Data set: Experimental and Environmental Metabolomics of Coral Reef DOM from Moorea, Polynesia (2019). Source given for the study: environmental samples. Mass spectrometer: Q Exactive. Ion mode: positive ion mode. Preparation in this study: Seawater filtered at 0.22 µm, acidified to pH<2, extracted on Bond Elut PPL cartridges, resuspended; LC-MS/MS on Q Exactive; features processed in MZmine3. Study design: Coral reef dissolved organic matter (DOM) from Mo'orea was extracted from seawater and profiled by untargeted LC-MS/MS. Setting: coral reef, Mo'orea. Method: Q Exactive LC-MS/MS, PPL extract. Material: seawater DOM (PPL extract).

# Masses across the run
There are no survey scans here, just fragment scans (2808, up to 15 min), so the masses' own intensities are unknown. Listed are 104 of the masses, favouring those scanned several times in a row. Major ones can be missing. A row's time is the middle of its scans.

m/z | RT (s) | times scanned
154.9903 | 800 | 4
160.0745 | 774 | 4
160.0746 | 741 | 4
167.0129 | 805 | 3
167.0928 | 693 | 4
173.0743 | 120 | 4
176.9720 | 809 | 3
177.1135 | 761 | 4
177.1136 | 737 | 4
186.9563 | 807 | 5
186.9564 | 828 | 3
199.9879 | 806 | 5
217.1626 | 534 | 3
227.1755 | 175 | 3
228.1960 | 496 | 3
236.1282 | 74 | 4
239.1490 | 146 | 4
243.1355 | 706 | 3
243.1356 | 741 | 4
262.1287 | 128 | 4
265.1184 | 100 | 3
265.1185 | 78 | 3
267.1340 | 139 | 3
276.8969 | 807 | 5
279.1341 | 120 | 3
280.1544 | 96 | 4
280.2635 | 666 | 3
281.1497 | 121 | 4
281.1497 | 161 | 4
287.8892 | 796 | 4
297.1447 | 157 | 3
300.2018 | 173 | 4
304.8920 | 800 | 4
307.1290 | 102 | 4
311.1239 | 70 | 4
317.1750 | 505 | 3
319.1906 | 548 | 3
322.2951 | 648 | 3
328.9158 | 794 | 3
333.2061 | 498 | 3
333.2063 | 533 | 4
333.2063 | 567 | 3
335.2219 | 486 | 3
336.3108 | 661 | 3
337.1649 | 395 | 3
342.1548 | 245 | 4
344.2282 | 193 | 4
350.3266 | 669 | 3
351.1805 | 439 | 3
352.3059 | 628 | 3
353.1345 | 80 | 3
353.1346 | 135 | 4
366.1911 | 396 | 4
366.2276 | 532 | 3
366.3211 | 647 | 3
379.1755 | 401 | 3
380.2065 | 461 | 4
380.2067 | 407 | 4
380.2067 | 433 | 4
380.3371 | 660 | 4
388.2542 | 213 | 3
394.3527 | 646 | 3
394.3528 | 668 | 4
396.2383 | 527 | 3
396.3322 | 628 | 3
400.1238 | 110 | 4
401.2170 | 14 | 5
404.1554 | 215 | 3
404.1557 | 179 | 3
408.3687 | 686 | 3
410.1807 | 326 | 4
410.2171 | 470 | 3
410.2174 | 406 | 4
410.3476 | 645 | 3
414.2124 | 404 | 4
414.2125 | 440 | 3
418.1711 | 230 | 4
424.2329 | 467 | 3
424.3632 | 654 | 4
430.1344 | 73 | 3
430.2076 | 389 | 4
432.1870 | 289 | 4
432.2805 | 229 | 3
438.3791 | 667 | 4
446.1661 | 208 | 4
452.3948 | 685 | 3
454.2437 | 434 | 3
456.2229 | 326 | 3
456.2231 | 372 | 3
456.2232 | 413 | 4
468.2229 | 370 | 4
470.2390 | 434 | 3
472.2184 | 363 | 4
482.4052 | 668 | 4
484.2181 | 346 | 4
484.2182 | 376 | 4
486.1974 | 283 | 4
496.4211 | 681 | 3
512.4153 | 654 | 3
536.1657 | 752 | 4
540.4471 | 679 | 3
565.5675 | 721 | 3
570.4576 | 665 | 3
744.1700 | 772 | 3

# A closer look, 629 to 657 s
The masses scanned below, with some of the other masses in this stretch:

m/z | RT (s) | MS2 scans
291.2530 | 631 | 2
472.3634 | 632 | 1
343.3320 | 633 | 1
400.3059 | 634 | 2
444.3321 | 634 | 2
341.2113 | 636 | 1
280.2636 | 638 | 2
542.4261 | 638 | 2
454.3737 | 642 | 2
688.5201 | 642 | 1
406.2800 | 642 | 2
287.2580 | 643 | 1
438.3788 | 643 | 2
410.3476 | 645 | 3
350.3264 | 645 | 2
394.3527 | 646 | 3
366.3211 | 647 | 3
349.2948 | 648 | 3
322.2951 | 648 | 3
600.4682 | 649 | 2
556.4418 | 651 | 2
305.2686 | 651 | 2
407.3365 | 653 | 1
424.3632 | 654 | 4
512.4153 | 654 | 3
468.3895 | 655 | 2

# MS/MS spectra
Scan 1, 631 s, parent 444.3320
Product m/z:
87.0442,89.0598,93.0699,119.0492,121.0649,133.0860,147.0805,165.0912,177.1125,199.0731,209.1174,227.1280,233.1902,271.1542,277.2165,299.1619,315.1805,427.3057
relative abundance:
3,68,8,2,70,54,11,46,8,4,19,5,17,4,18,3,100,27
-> Likely CC(C)(C)CC(C)(C)c1ccc(OCCOCCOCCOCCOCCO)cc1 (C24H42O6, [M+NH4]+). Confidence 0.77. Likely class: Benzene and substituted derivatives.
Chance of each structure for C24H42O6 [M+NH4]+:
CC(C)(C)CC(C)(C)c1ccc(OCCOCCOCCOCCOCCO)cc1: 77%
not listed: 23%
Assigned peaks:
93.0699 C7H9+
121.0649 C8H9O+
147.0805 C10H11O+
165.0912 C10H13O2+
209.1174 C12H17O3+
227.1280 C12H19O4+
233.1902 C16H25O+
315.1805 C16H27O6+ loss of C8H19N
427.3057 C24H43O6+ loss of NH3

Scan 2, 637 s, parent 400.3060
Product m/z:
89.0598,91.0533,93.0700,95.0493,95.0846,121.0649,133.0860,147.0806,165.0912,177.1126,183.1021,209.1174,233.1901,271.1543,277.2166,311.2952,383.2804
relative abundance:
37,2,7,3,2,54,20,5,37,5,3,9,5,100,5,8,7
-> Likely Triton X-45(n=4), CC(C)(C)CC(C)(C)c1ccc(OCCOCCOCCOCCO)cc1 (C22H38O5, [M+NH4]+). Confidence 0.78. Likely class: Benzene and substituted derivatives.
Chance of each structure for C22H38O5 [M+NH4]+:
Triton X-45(n=4), CC(C)(C)CC(C)(C)c1ccc(OCCOCCOCCOCCO)cc1: 78%
not listed: 22%
Assigned peaks:
93.0700 C7H9+
121.0649 C8H9O+
147.0806 C10H11O+
165.0912 C10H13O2+
209.1174 C12H17O3+
271.1543 C14H23O5+ loss of C8H19N
311.2952 C20H39O2+ loss of C2H3NO3
383.2804 C22H39O5+ loss of NH3

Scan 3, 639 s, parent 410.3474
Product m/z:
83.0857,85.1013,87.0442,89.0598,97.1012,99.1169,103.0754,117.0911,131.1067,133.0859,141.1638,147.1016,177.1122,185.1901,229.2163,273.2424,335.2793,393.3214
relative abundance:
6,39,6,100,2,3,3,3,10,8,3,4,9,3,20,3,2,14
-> [M+NH4]+ of C21H44O6; a weak lead is 2-[2-[2-[2-(2-undecoxyethoxy)ethoxy]ethoxy]ethoxy]ethanol, CCCCCCCCCCCOCCOCCOCCOCCOCCO or something close to it. Confidence 0.51.
Assigned peaks:
83.0857 C6H11+
85.1013 C6H13+
87.0442 C4H7O2+
131.1067 C7H15O2+
393.3214 C21H45O6+ loss of NH3

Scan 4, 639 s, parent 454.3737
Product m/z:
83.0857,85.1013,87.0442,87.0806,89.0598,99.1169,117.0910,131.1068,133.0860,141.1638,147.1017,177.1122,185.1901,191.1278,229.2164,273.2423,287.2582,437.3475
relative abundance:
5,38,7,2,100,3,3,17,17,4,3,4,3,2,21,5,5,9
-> [M+NH4]+ of C23H48O7; a weak lead is CCCCCCCCCCCOCCOCCOCCOCCOCCOCCO or something close to it. Confidence 0.51. Likely class: Organooxygen compounds.
Assigned peaks:
83.0857 C6H11+
85.1013 C6H13+
87.0442 C4H7O2+
89.0598 C4H9O2+
131.1068 C7H15O2+
133.0860 C6H13O3+
177.1122 C8H17O4+
229.2164 C14H29O2+
437.3475 C23H49O7+ loss of NH3

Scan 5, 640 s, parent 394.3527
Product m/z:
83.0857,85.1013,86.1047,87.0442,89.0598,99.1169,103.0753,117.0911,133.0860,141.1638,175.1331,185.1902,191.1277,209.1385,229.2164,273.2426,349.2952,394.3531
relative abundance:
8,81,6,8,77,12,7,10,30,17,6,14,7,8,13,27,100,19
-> C21H48NO5+; most likely C21H44O5 as [M+NH4]+. No structure assigned. This scan alone may not settle the call. Confidence 0.84.
Assigned peaks:
83.0857 C6H11+
85.1013 C6H13+
87.0442 C4H7O2+
99.1169 C7H15+
103.0753 C5H11O2+
117.0911 C6H13O2+
141.1638 C10H21+
175.1331 C9H19O3+
185.1902 C12H25O+
191.1277 C9H19O4+
209.1385 C9H21O5+ loss of C12H27N
349.2952 C19H41O5+ loss of C2H7N
394.3531 C21H48NO5+ (precursor)

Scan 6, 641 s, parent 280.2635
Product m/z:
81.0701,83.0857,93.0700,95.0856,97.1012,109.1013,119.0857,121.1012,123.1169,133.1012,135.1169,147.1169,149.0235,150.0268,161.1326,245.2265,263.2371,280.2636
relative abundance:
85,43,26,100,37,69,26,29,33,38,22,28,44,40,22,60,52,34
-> Likely the lipid FA 18:2 amide (C18H33NO, [M+H]+). Confidence 0.78.
Assigned peaks:
81.0701 C6H9+ loss of C12H25NO
83.0857 C6H11+ loss of C12H23NO
93.0700 C7H9+ loss of C11H25NO
95.0856 C7H11+ loss of C11H23NO
97.1012 C7H13+ loss of C11H21NO
109.1013 C8H13+ loss of C10H21NO
119.0857 C9H11+
121.1012 C9H13+ loss of C9H21NO
123.1169 C9H15+ loss of C9H19NO
133.1012 C10H13+
135.1169 C10H15+ loss of C8H19NO
147.1169 C11H15+
245.2265 C18H29+ loss of H2O + NH3
263.2371 C18H31O+ loss of NH3
280.2636 C18H34NO+ (precursor)

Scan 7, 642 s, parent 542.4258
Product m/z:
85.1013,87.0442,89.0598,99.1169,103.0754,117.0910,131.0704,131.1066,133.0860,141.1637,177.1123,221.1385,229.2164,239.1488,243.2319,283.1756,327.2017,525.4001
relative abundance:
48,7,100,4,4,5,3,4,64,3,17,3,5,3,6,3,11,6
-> [M+NH4]+ of C27H56O9; a weak lead is CCCCCCCCCCCOCCOCCOCCOCCOCCOCCOCCOCCO or something close to it. Confidence 0.50. Likely class: Organooxygen compounds.
Assigned peaks:
85.1013 C6H13+
87.0442 C4H7O2+
89.0598 C4H9O2+
103.0754 C5H11O2+
117.0910 C6H13O2+
133.0860 C6H13O3+
177.1123 C8H17O4+
229.2164 C14H29O2+
243.2319 C15H31O2+
327.2017 C14H31O8+
525.4001 C27H57O9+ loss of NH3

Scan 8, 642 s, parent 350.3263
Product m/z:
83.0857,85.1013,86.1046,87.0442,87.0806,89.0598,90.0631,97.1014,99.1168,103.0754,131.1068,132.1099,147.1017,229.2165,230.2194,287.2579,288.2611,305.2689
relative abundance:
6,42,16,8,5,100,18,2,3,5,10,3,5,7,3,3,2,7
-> C19H44NO4+; most likely C19H40O4 as [M+NH4]+. No structure assigned. Confidence 0.89.
Assigned peaks:
83.0857 C6H11+
85.1013 C6H13+
87.0442 C4H7O2+
87.0806 C5H11O+
103.0754 C5H11O2+
131.1068 C7H15O2+
147.1017 C7H15O3+
305.2689 C17H37O4+ loss of C2H7N

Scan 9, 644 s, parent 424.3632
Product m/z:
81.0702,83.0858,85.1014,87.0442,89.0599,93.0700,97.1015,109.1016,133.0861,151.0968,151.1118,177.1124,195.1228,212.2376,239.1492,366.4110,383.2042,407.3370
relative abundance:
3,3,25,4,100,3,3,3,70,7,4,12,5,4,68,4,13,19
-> [M+NH4]+ of C22H46O6; probably Laureth-5, CCCCCCCCCCCCOCCOCCOCCOCCOCCO or a near isomer. Confidence 0.80. Likely class: Organooxygen compounds.
Assigned peaks:
85.1014 C6H13+
151.0968 C6H15O4+
195.1228 C8H19O5+
239.1492 C10H23O6+ loss of C12H27N
407.3370 C22H47O6+ loss of NH3

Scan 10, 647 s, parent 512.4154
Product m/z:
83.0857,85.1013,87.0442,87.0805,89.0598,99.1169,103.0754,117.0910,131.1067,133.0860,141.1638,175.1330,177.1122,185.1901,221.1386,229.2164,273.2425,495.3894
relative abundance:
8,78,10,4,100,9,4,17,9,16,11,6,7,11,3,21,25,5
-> [M+NH4]+ of C26H54O8; a weak lead is Dodecylheptaglycol, CCCCCCCCCCCCOCCOCCOCCOCCOCCOCCOCCO or something close to it. Confidence 0.51.
Assigned peaks:
83.0857 C6H11+
85.1013 C6H13+
87.0442 C4H7O2+
87.0805 C5H11O+
89.0598 C4H9O2+
99.1169 C7H15+
117.0910 C6H13O2+
131.1067 C7H15O2+
133.0860 C6H13O3+
141.1638 C10H21+
175.1330 C9H19O3+
177.1122 C8H17O4+
185.1901 C12H25O+
229.2164 C14H29O2+
273.2425 C16H33O3+
495.3894 C26H55O8+ loss of NH3

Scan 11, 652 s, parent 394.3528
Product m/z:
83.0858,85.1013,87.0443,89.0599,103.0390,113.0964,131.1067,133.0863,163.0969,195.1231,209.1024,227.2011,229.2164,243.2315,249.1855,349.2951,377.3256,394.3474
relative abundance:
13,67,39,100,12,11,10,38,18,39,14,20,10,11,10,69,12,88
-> Losses from the precursor: NH3 to 377.3256, C2H7N to 349.2951. By mass alone: 163.0969 C7H15O4+, 133.0863 C6H13O3+, 131.1067 C7H15O2+, 113.0964 C7H13O+, 103.0390 C4H7O3+, 89.0599 C4H9O2+, 87.0443 C4H7O2+, 85.1013 C6H13+, 83.0858 C6H11+. Formula: undetermined. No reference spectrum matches.

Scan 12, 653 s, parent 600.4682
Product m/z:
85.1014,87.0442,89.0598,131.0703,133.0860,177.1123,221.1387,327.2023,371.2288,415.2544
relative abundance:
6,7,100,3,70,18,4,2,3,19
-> [M+NH4]+ of C30H62O10; probably Polidocanol, CCCCCCCCCCCCOCCOCCOCCOCCOCCOCCOCCOCCOCCO or a near isomer. Confidence 0.86. Likely class: Organooxygen compounds.
Assigned peaks:
85.1014 C6H13+
87.0442 C4H7O2+
89.0598 C4H9O2+
133.0860 C6H13O3+
177.1123 C8H17O4+
415.2544 C18H39O10+ loss of C12H27N

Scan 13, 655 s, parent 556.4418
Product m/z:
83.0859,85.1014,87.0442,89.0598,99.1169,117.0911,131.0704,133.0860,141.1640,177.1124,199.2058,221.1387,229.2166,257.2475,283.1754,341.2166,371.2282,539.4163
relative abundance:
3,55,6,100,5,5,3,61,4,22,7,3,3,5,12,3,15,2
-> [M+NH4]+ of C28H58O9; a weak lead is Octaethylene glycol monododecyl ether, CCCCCCCCCCCCOCCOCCOCCOCCOCCOCCOCCOCCO or something close to it. Confidence 0.57.
Assigned peaks:
85.1014 C6H13+
87.0442 C4H7O2+
89.0598 C4H9O2+
99.1169 C7H15+
117.0911 C6H13O2+
133.0860 C6H13O3+
141.1640 C10H21+
177.1124 C8H17O4+
199.2058 C13H27O+
257.2475 C16H33O2+
283.1754 C12H27O7+
371.2282 C16H35O9+ loss of C12H27N

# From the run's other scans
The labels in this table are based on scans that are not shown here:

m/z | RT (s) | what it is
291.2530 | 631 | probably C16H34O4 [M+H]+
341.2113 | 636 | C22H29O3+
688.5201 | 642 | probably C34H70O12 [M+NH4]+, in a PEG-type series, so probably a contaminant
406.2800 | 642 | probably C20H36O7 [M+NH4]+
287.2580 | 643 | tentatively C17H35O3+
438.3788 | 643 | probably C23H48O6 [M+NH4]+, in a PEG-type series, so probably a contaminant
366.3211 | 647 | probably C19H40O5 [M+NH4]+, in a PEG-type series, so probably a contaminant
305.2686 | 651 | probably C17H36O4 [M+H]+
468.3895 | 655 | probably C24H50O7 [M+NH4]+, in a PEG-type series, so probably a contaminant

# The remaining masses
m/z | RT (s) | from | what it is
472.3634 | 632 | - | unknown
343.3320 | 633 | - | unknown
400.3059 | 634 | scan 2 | likely Triton X-45(n=4), C22H38O5 [M+NH4]+, usually a lab contaminant
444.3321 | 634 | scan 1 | likely CC(C)(C)CC(C)(C)c1ccc(OCCOCCOCCOCCOCCO)cc1, C24H42O6 [M+NH4]+, usually a lab contaminant
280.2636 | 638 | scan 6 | likely FA 18:2 amide, C18H33NO [M+H]+
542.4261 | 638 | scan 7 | tentatively CCCCCCCCCCCOCCOCCOCCOCCOCCOCCOCCOCCO or an isomer, C27H56O9 [M+NH4]+, usually a lab contaminant
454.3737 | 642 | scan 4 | tentatively CCCCCCCCCCCOCCOCCOCCOCCOCCOCCO or an isomer, C23H48O7 [M+NH4]+, usually a lab contaminant
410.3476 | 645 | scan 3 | tentatively 2-[2-[2-[2-(2-undecoxyethoxy)ethoxy]ethoxy]ethoxy]ethanol or an isomer, C21H44O6 [M+NH4]+, usually a lab contaminant
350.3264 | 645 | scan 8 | probably C19H40O4 [M+NH4]+, in a PEG-type series, so probably a contaminant
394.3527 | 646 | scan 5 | probably C21H44O5 [M+NH4]+, in a PEG-type series, so probably a contaminant
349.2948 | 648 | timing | probably [M+H]+ of the molecule that gives 366.3211 (C19H40O5), in a PEG-type series, so probably a contaminant
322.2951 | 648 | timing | probably [M+NH4]+ of the molecule that gives 305.2686 (C17H36O4)
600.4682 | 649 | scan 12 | likely Polidocanol or an isomer, C30H62O10 [M+NH4]+, usually a lab contaminant
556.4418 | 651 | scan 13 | tentatively Octaethylene glycol monododecyl ether or an isomer, C28H58O9 [M+NH4]+, usually a lab contaminant
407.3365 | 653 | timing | probably [M+H]+ of the molecule that gives 424.3632 (likely Laureth-5 or an isomer), usually a lab contaminant
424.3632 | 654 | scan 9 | likely Laureth-5 or an isomer, C22H46O6 [M+NH4]+, usually a lab contaminant
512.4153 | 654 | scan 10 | tentatively Dodecylheptaglycol or an isomer, C26H54O8 [M+NH4]+, usually a lab contaminant

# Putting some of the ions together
- At 647 s, 2 masses probably come from one molecule, C19H40O5, in a PEG-type series, so probably a contaminant: 366.3211 [M+NH4]+ and 349.2948 [M+H]+.
- At 651 s, 2 masses probably come from one molecule, C17H36O4: 305.2686 [M+H]+ and 322.2951 [M+NH4]+.
- At 654 s, 2 masses probably come from one molecule, likely Laureth-5 or an isomer (C22H46O6), usually a lab contaminant: 424.3632 [M+NH4]+ and 407.3365 [M+H]+.